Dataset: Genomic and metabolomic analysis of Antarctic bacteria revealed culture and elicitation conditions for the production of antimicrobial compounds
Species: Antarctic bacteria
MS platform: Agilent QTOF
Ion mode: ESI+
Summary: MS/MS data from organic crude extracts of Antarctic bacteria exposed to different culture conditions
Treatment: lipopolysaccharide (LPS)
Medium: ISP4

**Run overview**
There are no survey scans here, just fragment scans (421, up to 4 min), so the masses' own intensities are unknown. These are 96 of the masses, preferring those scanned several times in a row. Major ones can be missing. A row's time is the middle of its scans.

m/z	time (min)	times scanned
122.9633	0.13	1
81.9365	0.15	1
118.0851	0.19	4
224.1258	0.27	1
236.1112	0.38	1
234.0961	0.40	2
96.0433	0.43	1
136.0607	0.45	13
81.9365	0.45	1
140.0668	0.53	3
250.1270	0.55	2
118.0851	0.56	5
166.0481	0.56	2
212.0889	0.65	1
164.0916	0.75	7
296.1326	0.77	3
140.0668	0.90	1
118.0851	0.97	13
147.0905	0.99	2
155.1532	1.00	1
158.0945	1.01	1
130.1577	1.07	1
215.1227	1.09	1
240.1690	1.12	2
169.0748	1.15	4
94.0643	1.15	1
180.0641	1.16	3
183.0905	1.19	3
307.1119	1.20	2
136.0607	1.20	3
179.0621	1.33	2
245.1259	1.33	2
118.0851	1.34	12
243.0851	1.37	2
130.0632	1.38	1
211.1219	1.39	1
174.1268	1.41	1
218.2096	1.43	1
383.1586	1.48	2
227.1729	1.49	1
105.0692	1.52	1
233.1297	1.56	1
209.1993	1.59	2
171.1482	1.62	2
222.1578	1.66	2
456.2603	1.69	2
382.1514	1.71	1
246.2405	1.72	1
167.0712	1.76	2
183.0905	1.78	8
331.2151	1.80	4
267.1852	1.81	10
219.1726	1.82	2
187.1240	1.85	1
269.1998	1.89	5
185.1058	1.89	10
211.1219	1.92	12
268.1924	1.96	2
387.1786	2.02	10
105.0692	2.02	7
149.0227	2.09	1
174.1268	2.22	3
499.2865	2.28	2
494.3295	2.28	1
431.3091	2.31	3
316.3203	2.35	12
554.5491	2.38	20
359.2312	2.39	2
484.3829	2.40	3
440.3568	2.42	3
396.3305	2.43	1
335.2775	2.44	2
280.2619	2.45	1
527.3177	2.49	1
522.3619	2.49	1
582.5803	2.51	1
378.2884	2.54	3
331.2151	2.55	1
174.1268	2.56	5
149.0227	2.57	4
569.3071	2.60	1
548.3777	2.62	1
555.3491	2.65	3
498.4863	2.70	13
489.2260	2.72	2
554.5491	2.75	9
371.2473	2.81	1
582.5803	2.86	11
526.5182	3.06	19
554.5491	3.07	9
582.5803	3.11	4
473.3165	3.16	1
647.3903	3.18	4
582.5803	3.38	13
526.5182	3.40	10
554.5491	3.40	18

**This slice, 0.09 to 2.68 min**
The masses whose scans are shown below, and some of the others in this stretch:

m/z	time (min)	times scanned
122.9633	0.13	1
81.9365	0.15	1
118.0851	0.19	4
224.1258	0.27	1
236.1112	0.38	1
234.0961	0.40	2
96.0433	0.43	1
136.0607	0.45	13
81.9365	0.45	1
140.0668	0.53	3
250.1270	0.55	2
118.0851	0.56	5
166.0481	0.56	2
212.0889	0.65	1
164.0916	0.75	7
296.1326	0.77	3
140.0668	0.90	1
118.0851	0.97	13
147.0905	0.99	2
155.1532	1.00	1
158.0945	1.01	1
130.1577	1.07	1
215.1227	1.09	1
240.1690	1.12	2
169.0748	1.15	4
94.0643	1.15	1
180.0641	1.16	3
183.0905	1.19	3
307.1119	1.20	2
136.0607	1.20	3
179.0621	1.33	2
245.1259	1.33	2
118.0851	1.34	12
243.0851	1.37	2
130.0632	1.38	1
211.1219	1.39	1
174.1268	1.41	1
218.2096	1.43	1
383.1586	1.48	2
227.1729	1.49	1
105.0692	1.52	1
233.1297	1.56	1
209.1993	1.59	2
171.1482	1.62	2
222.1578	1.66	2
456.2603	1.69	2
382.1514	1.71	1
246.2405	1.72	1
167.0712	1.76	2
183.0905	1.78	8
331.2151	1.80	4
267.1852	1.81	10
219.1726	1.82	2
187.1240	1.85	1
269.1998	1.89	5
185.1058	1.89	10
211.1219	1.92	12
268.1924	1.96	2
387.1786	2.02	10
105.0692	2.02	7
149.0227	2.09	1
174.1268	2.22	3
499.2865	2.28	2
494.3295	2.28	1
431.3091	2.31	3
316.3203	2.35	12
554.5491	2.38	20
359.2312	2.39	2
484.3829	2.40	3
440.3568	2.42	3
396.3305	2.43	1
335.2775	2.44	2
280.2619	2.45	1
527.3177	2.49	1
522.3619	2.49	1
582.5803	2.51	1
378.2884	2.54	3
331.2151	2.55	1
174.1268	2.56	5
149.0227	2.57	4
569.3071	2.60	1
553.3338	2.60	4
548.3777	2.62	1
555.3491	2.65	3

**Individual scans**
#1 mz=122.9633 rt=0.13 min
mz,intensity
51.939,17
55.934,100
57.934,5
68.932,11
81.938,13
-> Likely inorganic or metal-containing ion. This scan alone may not settle the call.

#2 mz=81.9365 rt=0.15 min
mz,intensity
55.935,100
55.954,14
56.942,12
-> Likely inorganic or metal-containing ion.

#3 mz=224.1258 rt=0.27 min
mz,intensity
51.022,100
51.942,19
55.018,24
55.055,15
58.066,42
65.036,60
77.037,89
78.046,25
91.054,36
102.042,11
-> Ion formula C12H18NO3+; adduct and structure open. This scan alone may not settle the call.
Peak formulas, by exact mass: 51.022 C4H3+; 55.018 C3H3O+; 55.055 C4H7+; 58.066 C3H8N+; 77.037 C6H5+; 91.054 C7H7+

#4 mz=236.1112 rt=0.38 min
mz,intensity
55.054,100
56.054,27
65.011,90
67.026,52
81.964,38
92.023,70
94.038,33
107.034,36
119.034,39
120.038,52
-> By mass alone: 55.054 C4H7+. Formula: undetermined. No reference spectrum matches.

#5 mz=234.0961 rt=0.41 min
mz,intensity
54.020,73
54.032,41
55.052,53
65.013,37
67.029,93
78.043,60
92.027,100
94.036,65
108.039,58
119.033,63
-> Ion formula C10H12N5O2+; adduct and structure open. This scan alone may not settle the call.

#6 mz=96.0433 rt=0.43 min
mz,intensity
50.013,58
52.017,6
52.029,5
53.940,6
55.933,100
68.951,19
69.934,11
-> Ion formula C5H6NO+; adduct and structure open. This scan alone may not settle the call. Much of the strong signal is not assigned to this ion.

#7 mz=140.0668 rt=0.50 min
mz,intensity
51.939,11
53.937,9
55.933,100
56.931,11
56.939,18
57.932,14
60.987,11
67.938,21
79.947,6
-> Likely inorganic or metal-containing ion.

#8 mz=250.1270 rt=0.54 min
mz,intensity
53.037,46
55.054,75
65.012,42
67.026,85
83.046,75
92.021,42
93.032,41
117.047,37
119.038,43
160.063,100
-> By mass alone: 55.054 C4H7+. Formula: undetermined. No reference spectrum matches.

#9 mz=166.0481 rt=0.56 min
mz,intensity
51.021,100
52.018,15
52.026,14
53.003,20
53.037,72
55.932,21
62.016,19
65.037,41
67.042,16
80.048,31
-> Ion formula probably C8H8NO3+. This scan alone may not settle the call.
Candidates for C8H7NO3 [M+H]+, with the chance of each: 4-Pyridoxolactone, Cc1ncc2c(c1O)C(=O)OC2, p=12%; 5-amino-4-hydroxy-3H-2-benzofuran-1-one, Nc1ccc2c(c1O)COC2=O, p=4%; other, p=84%
Peak formulas, by exact mass: 51.021 C4H3+; 52.018 C3H2N+; 53.003 C3HO+; 53.037 C4H5+; 65.037 C5H5+; 80.048 C5H6N+ loss of C3H2O3

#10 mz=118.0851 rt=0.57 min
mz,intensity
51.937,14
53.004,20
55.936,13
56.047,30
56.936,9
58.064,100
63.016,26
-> Ion formula C5H12NO2+; adduct and structure open. This scan alone may not settle the call. Much of the strong signal is not assigned to this ion.

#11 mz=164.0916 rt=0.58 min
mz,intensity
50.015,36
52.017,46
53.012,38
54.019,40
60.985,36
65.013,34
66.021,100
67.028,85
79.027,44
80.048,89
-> [M+H]+ of C7H9N5; best candidate, uncertain: 6-dimethylaminopurine, CN(C)c1ncnc2nc[nH]c12. This scan alone may not settle the call.
Candidates, with the chance of each: 6-dimethylaminopurine, CN(C)c1ncnc2nc[nH]c12 as [M+H]+, p=51%; 3,9-dimethyladenine, Cn1cnc2c(N)nc[n+](C)c21 as [M]+, p=3%; other, p=46%
Peak formulas, by exact mass: 52.017 C3H2N+; 53.012 C2HN2+; 65.013 C3HN2+ loss of C4H9N3; 67.028 C3H3N2+ loss of C4H7N3; 80.048 C5H6N+ loss of C2H4N4

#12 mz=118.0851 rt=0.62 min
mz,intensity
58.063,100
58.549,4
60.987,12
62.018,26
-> Ion formula C5H12NO2+; adduct and structure open.
Peak formulas, by exact mass: 58.063 C3H8N+ loss of C2H4O2

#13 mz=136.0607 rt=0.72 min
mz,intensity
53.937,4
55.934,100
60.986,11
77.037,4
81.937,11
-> Ion formula probably C5H6N5+. Much of the strong signal is not assigned to this ion.

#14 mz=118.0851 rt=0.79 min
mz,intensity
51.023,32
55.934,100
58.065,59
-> Ion formula probably C5H12NO2+. Much of the strong signal is not assigned to this ion.

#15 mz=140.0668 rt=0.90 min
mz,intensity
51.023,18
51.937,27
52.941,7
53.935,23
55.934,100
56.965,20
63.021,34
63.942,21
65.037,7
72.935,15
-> Ion formula C5H11NNaO2+; adduct and structure open. This ion alone may not settle the call. Much of the strong signal is not assigned to this ion.

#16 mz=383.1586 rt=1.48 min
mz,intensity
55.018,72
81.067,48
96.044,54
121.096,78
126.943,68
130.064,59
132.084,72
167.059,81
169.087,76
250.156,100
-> By mass alone: 121.096 C4H13N2O2+, 55.018 C3H3O+. Formula: undetermined. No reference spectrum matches.

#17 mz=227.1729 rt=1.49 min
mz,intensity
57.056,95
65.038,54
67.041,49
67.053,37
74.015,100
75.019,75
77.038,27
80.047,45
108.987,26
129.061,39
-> Ion formula probably C12H23N2O2+. This scan alone may not settle the call.
Candidates for C12H22N2O2 [M+H]+, with the chance of each: 1-N,2-N-bis(prop-2-enoxy)cyclohexane-1,2-diamine, C=CCONC1CCCCC1NOCC=C, p=9%; CC(=NOCC(O)CNC(C)(C)C)C1C=C1 (in silico), p=7%; other, p=84%
Peak formulas, by exact mass: 65.038 C5H5+; 67.053 C5H7+; 77.038 C6H5+

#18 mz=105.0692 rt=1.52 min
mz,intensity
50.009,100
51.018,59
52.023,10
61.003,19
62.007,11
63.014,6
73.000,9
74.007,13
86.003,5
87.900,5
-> Ion formula C8H9+; adduct and structure open. Much of the strong signal is not assigned to this ion.

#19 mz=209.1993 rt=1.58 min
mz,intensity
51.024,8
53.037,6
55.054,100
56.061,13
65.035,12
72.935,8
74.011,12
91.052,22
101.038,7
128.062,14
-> Ion formula probably C13H25N2+.
Peak formulas, by exact mass: 51.024 C4H3+; 53.037 C4H5+; 55.054 C4H7+

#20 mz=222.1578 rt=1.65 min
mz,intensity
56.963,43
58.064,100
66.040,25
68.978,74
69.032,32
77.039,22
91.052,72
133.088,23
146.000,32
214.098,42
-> By mass alone: 58.064 C3H8N+. Formula: undetermined. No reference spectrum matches.

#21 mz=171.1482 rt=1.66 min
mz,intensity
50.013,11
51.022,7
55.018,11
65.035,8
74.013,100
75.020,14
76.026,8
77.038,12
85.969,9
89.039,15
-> Ion formula probably C9H19N2O+. This scan alone may not settle the call. Much of the strong signal is not assigned to this ion.

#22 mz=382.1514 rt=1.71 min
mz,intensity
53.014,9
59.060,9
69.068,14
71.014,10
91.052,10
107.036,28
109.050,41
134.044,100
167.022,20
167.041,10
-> Ion formula probably C16H24N5O4S+.
Candidates for C16H23N5O4S [M+H]+, with the chance of each: CSc1nc(NCC=C(C)C)c2ncn(C3OC(CO)C(O)C3O)c2n1, p=43%; other, p=57%
Peak formulas, by exact mass: 53.014 C2HN2+; 59.060 C2H7N2+; 69.068 C5H9+; 71.014 C3H3O2+; 107.036 C4H3N4+

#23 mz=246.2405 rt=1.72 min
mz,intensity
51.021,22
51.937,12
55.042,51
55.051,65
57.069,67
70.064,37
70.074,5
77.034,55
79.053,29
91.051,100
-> Ion formula probably C14H32NO2+. This scan alone may not settle the call. Much of the strong signal is not assigned to this ion.

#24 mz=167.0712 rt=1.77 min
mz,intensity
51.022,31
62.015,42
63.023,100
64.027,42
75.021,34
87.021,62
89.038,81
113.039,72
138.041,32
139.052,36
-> Mass differences fit 3 H2O to 113.039. Tentative formulas, best first: C9H11O3+ 0.41. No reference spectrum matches.

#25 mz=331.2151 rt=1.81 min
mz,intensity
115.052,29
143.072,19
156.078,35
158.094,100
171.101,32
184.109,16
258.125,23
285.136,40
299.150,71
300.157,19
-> Ion formula probably C23H27N2+. This scan alone may not settle the call. Much of the strong signal is not assigned to this ion.

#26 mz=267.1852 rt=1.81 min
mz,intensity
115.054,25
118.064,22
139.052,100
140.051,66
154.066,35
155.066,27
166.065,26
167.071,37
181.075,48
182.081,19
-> Reads as calcium adduct ion (CaC14H29NO+).

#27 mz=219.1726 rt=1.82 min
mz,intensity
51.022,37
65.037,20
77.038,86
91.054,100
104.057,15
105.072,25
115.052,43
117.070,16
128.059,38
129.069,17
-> Ion formula C15H23O+; adduct and structure open. This scan alone may not settle the call.
Peak formulas, by exact mass: 51.022 C4H3+; 65.037 C5H5+; 77.038 C6H5+; 91.054 C7H7+; 117.070 C9H9+

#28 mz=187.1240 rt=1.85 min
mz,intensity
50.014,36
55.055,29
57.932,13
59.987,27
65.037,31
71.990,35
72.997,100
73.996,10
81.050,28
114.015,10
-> Ion C9H19N2S+, likely [M+H]+ of C9H18N2S; structure open. This scan alone may not settle the call.
Peak formulas, by exact mass: 55.055 C4H7+; 65.037 C5H5+; 71.990 C2H2NS+

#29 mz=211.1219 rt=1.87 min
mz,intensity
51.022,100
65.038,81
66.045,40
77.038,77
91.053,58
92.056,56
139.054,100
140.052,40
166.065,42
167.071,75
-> Ion C14H15N2+, likely [M+H]+ of C14H14N2; structure open.
Candidates for C14H14N2 [M+H]+, with the chance of each: N,N-diphenylaziridin-1-amine, c1ccc(N(c2ccccc2)N2CC2)cc1, p=7%; 2-ethenyl-1,1-diphenylhydrazine, C=CNN(c1ccccc1)c1ccccc1, p=5%; other, p=88%
Peak formulas, by exact mass: 51.022 C4H3+; 65.038 C5H5+; 77.038 C6H5+; 91.053 C7H7+; 139.054 C11H7+ loss of C3H8N2; 166.065 C12H8N+ loss of C2H7N

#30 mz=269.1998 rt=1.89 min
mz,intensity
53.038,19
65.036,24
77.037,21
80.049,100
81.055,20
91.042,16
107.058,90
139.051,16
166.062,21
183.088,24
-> Ion formula C18H25N2+; adduct and structure open. This scan alone may not settle the call. Much of the strong signal is not assigned to this ion.

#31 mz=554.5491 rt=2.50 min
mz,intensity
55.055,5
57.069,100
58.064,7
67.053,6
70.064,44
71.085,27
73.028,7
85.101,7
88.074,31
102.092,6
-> Ion formula probably C35H72NO3+.
Peak formulas, by exact mass: 55.055 C4H7+; 57.069 C4H9+; 67.053 C5H7+; 71.085 C5H11+; 73.028 C3H5O2+; 85.101 C6H13+

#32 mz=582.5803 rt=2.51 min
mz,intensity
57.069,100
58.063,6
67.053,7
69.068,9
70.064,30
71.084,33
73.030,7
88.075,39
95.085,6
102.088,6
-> Tentative formulas, best first: C37H76NO3+ 0.77. If right, neutral C37H75NO3, [M+H]+. Under C37H76NO3+: peaks explained: 95.085 C7H11+, 88.075 C4H10NO+, 73.030 C3H5O2+, 71.084 C5H11+, 70.064 C4H8N+, 69.068 C5H9+, 67.053 C5H7+, 58.063 C3H8N+, 57.069 C4H9+. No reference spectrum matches.

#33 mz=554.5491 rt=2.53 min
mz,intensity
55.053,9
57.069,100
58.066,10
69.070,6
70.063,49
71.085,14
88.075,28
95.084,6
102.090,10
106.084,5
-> Ion formula probably C35H72NO3+.
Peak formulas, by exact mass: 55.053 C4H7+; 57.069 C4H9+; 69.070 C5H9+; 71.085 C5H11+; 95.084 C7H11+

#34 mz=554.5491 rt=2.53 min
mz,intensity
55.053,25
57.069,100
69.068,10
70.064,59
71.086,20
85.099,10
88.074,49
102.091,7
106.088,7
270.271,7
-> Ion formula probably C35H72NO3+.
Peak formulas, by exact mass: 55.053 C4H7+; 57.069 C4H9+; 69.068 C5H9+; 71.086 C5H11+

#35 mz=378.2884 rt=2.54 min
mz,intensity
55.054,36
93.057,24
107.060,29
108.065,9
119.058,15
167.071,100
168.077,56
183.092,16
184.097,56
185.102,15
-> By mass alone: 55.054 C4H7+. Formula: undetermined. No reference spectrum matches.

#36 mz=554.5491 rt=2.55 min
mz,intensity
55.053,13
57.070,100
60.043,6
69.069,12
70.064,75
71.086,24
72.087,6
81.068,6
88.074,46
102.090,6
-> Ion formula probably C35H72NO3+.
Peak formulas, by exact mass: 55.053 C4H7+; 57.070 C4H9+; 69.069 C5H9+; 71.086 C5H11+; 81.068 C6H9+

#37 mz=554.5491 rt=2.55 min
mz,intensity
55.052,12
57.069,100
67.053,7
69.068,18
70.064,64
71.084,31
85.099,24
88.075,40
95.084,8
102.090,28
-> Ion formula probably C35H72NO3+.
Peak formulas, by exact mass: 55.052 C4H7+; 57.069 C4H9+; 67.053 C5H7+; 69.068 C5H9+; 71.084 C5H11+; 85.099 C6H13+; 95.084 C7H11+

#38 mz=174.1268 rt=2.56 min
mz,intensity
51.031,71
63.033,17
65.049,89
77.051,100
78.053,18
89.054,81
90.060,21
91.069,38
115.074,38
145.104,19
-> Ion formula C12H16N+; adduct and structure open. This scan alone may not settle the call. Much of the strong signal is not assigned to this ion.

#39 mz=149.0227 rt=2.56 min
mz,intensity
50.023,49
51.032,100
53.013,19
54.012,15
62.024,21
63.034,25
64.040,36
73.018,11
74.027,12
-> Ion formula probably C8H5O3+. Much of the strong signal is not assigned to this ion.

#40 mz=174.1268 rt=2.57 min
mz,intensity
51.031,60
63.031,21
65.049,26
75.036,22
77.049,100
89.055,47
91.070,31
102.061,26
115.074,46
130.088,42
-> Ion formula C12H16N+; adduct and structure open. This scan alone may not settle the call. Much of the strong signal is not assigned to this ion.

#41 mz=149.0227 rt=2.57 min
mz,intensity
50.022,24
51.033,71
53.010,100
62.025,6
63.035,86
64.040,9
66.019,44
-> Ion formula probably C8H5O3+. This scan alone may not settle the call. Much of the strong signal is not assigned to this ion.

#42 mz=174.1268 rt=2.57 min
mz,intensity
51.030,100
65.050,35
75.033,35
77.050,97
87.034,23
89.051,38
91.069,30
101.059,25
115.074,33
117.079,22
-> Ion formula C12H16N+; adduct and structure open. This scan alone may not settle the call. Much of the strong signal is not assigned to this ion.

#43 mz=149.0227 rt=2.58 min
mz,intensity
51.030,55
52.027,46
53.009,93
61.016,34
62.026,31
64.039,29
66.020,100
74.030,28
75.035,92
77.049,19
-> Ion formula probably C8H5O3+. This scan alone may not settle the call. Much of the strong signal is not assigned to this ion.

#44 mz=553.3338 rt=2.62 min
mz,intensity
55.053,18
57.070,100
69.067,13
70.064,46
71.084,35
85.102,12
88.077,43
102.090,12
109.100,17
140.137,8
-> By mass alone: 88.077 C4H10NO+, 85.102 C6H13+, 71.084 C5H11+, 70.064 C4H8N+, 57.070 C4H9+, 55.053 C4H7+. Often a marker: 70.064 (proline immonium); isomers are possible. Formula: undetermined. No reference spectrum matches.

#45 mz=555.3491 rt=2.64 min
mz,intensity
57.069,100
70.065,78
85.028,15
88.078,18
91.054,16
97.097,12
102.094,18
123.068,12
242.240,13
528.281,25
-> By mass alone: 91.054 C7H7+, 70.065 C4H8N+, 57.069 C4H9+. Often a marker: 91.054 (benzyl or tropylium), 70.065 (proline immonium); isomers are possible. Formula: undetermined. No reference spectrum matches.

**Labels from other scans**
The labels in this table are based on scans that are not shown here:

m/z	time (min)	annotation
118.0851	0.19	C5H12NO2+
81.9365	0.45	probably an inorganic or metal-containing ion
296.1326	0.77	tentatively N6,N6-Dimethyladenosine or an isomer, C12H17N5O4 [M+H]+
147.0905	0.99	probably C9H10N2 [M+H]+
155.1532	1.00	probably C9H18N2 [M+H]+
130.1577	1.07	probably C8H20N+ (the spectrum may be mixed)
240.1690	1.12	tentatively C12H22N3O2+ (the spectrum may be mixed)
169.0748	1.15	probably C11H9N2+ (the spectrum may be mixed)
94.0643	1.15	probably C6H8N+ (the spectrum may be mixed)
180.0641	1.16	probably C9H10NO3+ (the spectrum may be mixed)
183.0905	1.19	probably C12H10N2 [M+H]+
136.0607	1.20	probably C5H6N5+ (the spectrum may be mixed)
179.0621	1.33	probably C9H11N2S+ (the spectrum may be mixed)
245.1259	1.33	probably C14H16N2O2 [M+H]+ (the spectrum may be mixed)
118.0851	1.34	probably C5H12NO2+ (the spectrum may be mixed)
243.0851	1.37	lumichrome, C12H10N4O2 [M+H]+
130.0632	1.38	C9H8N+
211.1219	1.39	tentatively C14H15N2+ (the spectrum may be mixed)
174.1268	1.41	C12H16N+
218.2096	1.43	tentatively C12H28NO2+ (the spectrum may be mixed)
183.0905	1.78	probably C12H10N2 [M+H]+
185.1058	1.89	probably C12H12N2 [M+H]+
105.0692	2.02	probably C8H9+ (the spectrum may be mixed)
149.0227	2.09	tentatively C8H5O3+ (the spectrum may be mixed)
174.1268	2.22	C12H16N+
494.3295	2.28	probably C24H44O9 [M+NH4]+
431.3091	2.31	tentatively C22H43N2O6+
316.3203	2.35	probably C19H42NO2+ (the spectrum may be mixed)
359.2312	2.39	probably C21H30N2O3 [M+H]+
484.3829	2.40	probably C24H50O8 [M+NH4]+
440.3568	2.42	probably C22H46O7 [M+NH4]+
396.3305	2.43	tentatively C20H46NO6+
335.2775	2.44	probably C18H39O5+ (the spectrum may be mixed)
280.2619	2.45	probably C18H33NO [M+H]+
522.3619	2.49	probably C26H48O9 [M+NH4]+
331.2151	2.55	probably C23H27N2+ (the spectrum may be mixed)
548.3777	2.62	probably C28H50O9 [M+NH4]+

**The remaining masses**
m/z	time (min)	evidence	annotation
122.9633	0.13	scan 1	probably an inorganic or metal-containing ion
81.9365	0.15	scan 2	probably an inorganic or metal-containing ion
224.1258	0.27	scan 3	probably C12H18NO3+
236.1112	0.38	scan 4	not assigned
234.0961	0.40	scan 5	probably C10H12N5O2+
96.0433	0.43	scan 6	probably C5H6NO+ (the spectrum may be mixed)
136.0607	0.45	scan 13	tentatively C5H6N5+ (the spectrum may be mixed)
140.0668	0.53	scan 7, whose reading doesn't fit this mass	not assigned
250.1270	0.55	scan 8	not assigned
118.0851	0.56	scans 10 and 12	probably C5H12NO2+ (the spectrum may be mixed)
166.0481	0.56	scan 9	tentatively C8H8NO3+
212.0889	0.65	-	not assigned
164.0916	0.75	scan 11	tentatively 6-dimethylaminopurine, C7H9N5 [M+H]+
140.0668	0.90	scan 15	probably C5H11NNaO2+ (the spectrum may be mixed)
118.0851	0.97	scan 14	tentatively C5H12NO2+ (the spectrum may be mixed)
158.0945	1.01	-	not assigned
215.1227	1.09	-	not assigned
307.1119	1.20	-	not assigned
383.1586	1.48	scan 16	not assigned
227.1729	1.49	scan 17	tentatively C12H23N2O2+
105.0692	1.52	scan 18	probably C8H9+ (the spectrum may be mixed)
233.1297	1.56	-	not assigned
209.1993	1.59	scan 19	tentatively C13H25N2+
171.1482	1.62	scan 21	tentatively C9H19N2O+ (the spectrum may be mixed)
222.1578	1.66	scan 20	not assigned
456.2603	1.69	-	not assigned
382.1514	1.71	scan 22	tentatively C16H24N5O4S+
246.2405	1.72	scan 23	tentatively C14H32NO2+ (the spectrum may be mixed)
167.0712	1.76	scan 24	not assigned
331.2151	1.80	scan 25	tentatively C23H27N2+ (the spectrum may be mixed)
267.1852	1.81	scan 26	probably a calcium adduct ion
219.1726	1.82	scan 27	probably C15H23O+
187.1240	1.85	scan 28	probably C9H18N2S [M+H]+
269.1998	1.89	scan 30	probably C18H25N2+ (the spectrum may be mixed)
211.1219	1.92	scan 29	probably C14H14N2 [M+H]+
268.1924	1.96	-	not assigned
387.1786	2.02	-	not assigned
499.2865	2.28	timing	probably [M+Na]+ of the molecule that gives 494.3295 (C24H44O9)
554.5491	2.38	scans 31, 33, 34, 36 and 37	tentatively C35H72NO3+
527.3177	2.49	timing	probably [M+Na]+ of the molecule that gives 522.3619 (C26H48O9)
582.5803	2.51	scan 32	not assigned
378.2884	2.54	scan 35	not assigned
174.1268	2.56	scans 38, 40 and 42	probably C12H16N+ (the spectrum may be mixed)
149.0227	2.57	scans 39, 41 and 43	tentatively C8H5O3+ (the spectrum may be mixed)
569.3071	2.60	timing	probably [M+K]+ of the molecule that gives 548.3777 (C28H50O9)
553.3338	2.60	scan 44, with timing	probably [M+Na]+ of the molecule that gives 548.3777 (C28H50O9)
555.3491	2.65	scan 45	not assigned

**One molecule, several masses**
- At 2.28 min, 2 masses probably come from one molecule, C24H44O9: 494.3295 [M+NH4]+ and 499.2865 [M+Na]+.
- At 2.49 min, 2 masses probably come from one molecule, C26H48O9: 522.3619 [M+NH4]+ and 527.3177 [M+Na]+.
- At 2.62 min, 3 masses probably come from one molecule, C28H50O9: 548.3777 [M+NH4]+, 553.3338 [M+Na]+ and 569.3071 [M+K]+.